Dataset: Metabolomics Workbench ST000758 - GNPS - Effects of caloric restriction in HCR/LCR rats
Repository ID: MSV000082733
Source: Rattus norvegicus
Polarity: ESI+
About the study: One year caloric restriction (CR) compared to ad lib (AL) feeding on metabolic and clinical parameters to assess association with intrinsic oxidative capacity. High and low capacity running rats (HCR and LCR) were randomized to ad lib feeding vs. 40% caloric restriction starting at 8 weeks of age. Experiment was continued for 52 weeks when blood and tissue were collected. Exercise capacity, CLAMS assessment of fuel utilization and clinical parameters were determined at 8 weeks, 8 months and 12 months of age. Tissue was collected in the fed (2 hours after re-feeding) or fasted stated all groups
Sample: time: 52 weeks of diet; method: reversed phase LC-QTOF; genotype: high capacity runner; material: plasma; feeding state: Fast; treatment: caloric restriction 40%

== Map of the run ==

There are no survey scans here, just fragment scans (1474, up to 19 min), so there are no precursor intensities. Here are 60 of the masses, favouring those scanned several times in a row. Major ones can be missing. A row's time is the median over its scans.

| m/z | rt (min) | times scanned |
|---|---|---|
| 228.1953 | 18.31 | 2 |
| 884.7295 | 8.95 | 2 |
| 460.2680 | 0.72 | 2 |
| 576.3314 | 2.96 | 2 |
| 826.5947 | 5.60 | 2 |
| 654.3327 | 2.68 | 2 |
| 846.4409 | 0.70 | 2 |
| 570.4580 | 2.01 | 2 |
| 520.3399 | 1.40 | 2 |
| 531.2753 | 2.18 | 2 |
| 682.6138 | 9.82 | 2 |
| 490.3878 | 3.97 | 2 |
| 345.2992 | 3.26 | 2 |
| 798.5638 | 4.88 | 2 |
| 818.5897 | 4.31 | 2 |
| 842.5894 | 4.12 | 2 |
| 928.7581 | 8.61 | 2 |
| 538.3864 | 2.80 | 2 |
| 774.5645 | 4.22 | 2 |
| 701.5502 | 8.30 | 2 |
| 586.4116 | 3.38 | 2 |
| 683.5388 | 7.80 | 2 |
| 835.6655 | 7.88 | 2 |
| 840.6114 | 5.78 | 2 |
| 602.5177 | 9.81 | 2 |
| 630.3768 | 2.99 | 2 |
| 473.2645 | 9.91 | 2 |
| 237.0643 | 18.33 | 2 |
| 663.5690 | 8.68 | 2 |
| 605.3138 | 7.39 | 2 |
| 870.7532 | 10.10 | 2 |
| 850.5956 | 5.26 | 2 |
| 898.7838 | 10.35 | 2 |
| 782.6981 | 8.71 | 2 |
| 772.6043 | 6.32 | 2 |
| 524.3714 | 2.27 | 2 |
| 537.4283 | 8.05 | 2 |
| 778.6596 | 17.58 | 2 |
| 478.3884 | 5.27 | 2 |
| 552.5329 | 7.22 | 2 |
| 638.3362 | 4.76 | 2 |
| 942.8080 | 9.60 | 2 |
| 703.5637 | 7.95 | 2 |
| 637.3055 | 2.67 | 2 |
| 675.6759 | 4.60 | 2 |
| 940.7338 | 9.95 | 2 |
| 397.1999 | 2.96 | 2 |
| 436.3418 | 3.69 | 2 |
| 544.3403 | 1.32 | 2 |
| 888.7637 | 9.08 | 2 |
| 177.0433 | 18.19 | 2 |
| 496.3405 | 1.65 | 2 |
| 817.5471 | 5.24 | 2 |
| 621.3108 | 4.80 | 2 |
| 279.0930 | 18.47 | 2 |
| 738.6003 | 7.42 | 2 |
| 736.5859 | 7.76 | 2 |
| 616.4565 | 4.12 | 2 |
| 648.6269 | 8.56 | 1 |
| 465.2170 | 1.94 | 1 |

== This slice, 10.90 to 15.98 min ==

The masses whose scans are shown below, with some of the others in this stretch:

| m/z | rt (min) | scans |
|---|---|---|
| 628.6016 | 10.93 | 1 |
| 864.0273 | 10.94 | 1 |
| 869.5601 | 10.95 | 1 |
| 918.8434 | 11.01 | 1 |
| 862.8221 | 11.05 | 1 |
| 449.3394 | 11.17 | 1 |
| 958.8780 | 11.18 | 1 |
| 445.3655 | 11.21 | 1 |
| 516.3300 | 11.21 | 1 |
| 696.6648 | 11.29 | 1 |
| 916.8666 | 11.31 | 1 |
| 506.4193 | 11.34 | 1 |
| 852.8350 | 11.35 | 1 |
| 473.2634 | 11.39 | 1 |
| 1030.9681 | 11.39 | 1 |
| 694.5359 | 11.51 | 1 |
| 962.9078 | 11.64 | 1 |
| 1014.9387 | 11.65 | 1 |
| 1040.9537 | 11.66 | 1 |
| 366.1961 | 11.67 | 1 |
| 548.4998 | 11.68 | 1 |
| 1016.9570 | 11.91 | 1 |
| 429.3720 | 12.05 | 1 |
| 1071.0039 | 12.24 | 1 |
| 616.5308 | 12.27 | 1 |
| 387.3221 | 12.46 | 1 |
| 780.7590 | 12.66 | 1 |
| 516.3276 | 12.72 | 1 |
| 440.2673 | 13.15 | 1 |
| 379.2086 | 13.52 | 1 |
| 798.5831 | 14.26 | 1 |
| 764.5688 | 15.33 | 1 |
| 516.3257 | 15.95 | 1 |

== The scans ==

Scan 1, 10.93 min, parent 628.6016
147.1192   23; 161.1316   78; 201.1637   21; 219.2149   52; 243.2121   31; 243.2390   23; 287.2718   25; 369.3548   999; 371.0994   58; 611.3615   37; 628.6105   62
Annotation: Fragments are those of a cholesteryl ester. Mass fits CE 15:0, C42H74O2, as [M+NH4]+. Branching and the place of the chain on the backbone are not determined.

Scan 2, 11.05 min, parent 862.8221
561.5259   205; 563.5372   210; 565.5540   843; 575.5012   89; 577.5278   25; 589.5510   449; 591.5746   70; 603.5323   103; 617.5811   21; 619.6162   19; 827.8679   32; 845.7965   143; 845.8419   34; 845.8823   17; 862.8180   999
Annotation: Best ion formula, uncertain: C55H108NO5+. Another ion of the same compound would help confirm this.
Fragment ions:
  561.5259 = C37H69O3+
  565.5540 = C37H73O3+
  591.5746 = C39H75O3+
  845.7965 = C55H105O5+ (loss of NH3)
  862.8180 = C55H108NO5+ precursor

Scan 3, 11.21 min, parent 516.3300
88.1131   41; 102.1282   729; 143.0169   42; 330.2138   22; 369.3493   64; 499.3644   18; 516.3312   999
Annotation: By mass alone: 102.1282 C6H16N+, 88.1131 C5H14N+. No formula scored well. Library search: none.

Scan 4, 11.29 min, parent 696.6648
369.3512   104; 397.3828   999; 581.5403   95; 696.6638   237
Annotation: [M+NH4]+ of C47H82O2: SE 29:1/18:1, CCCCCCCCC=CCCCCCCCC(=O)OC1CCC2(C)C(=CCC3C2CCC2(C)C(C(C)CCC(CC)C(C)C)CCC32)C1, or an isomer much like it. Likely class: Steroids and steroid derivatives.
Possible structures for C47H82O2 [M+NH4]+ (probability):
  SE 29:1/18:1, CCCCCCCCC=CCCCCCCCC(=O)OC1CCC2(C)C(=CCC3C2CCC2(C)C(C(C)CCC(CC)C(C)C)CCC32)C1: 0.28
  other: 0.72
Fragment ions:
  369.3512 = C27H45+
  397.3828 = C29H49+
  696.6638 = C47H86NO2+ precursor

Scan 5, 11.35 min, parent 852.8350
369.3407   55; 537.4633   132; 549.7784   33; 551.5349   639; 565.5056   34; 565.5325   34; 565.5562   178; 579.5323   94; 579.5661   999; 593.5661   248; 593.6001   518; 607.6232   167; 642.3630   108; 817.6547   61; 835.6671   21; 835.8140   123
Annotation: Best ion formula, uncertain: C54H110NO5+.

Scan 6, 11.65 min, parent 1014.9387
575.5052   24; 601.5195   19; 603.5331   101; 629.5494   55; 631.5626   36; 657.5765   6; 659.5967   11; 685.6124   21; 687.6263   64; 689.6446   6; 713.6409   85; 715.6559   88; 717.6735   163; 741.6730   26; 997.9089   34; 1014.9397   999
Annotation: Composition C65H124NO6+; not identified further. Likely class: Glycerolipids.
Fragment ions:
  575.5052 = C37H67O4+
  601.5195 = C39H69O4+
  603.5331 = C39H71O4+
  629.5494 = C41H73O4+
  659.5967 = C43H79O4+
  685.6124 = C45H81O4+
  687.6263 = C45H83O4+
  717.6735 = C47H89O4+
  741.6730 = C49H89O4+
  1014.9397 = C65H124NO6+ precursor

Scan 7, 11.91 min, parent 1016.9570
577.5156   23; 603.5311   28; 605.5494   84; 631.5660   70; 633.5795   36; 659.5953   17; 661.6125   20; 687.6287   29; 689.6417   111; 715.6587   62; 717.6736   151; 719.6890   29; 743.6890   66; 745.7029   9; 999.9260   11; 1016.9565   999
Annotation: Level 3: TG 62:2 | C65H122O6 | [M+NH4]+. Sum composition; the individual chains are not resolved.
Fragment ions:
  605.5494 = C39H73O4+
  631.5660 = C41H75O4+
  633.5795 = C41H77O4+
  659.5953 = C43H79O4+
  661.6125 = C43H81O4+
  687.6287 = C45H83O4+
  689.6417 = C45H85O4+
  715.6587 = C47H87O4+
  717.6736 = C47H89O4+
  719.6890 = C47H91O4+
  743.6890 = C49H91O4+
  1016.9565 = C65H126NO6+ precursor

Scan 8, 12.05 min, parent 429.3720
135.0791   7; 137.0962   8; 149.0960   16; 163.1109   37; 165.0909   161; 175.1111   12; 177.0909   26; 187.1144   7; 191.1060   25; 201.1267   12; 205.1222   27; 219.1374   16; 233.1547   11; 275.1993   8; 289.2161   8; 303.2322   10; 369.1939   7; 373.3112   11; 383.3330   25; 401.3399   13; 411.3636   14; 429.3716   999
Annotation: Composition C29H49O2+; not identified further. Likely class: Prenol lipids.
Fragment ions:
  137.0962 = C9H13O+
  149.0960 = C10H13O+
  165.0909 = C10H13O2+
  175.1111 = C12H15O+
  177.0909 = C11H13O2+
  191.1060 = C12H15O2+
  201.1267 = C14H17O+
  205.1222 = C13H17O2+
  219.1374 = C14H19O2+
  233.1547 = C15H21O2+
  289.2161 = C19H29O2+
  303.2322 = C20H31O2+
  373.3112 = C25H41O2+ (loss of C4H8)
  383.3330 = C27H43O+ (loss of C2H6O)
  401.3399 = C27H45O2+ (loss of C2H4)
  411.3636 = C29H47O+ (loss of H2O)
  429.3716 = C29H49O2+ precursor

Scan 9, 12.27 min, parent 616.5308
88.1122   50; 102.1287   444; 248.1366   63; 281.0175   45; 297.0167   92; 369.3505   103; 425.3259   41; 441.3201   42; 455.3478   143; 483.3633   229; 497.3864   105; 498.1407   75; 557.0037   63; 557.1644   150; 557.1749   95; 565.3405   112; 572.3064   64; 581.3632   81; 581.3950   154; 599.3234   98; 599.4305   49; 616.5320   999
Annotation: By mass alone: 102.1287 C6H16N+, 88.1122 C5H14N+. No formula scored well. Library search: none.

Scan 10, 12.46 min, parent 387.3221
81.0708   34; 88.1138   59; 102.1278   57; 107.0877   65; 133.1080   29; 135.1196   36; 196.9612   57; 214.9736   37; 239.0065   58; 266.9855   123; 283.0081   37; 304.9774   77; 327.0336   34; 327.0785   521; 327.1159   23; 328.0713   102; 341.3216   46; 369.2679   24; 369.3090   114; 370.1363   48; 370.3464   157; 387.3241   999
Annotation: By mass alone: 102.1278 C6H16N+, 81.0708 C6H9+. No formula scored well. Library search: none.

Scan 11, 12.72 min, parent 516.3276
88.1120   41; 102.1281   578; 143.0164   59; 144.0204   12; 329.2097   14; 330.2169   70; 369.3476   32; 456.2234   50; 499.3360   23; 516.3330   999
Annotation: By mass alone: 102.1281 C6H16N+, 88.1120 C5H14N+. No formula scored well. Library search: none.

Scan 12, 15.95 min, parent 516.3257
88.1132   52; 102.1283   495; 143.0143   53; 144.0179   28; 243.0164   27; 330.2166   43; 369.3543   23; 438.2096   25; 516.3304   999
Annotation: By mass alone: 102.1283 C6H16N+, 88.1132 C5H14N+. No formula scored well. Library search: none.

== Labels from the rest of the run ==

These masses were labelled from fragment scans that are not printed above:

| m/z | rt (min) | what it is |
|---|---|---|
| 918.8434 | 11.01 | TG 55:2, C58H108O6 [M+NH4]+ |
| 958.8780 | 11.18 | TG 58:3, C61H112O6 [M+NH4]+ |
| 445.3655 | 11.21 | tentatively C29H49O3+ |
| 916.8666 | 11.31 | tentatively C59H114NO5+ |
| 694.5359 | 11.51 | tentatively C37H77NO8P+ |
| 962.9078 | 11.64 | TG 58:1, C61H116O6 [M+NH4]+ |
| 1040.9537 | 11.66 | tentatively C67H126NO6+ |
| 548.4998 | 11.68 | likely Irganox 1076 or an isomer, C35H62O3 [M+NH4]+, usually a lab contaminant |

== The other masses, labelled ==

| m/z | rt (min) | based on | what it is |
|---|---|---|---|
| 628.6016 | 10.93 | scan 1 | CE 15:0, C42H74O2 [M+NH4]+ |
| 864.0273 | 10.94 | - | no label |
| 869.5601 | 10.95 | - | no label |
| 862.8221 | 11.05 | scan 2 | tentatively C55H108NO5+ |
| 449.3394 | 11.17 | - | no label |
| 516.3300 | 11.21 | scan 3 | no label |
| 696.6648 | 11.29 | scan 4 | SE 29:1/18:1 or an isomer, C47H82O2 [M+NH4]+ |
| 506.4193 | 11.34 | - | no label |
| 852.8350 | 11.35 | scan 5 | tentatively C54H110NO5+ |
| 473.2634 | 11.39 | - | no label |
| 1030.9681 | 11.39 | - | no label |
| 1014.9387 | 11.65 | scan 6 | C65H124NO6+ |
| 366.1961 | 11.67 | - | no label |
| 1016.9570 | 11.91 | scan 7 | TG 62:2, C65H122O6 [M+NH4]+ |
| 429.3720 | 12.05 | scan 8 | C29H49O2+ |
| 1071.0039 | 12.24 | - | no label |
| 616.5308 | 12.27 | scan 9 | no label |
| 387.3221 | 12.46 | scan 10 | no label |
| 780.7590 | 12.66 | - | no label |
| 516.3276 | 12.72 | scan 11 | no label |
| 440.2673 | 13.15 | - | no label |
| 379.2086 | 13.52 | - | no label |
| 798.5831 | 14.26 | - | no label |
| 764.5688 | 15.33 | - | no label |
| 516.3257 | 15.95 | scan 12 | no label |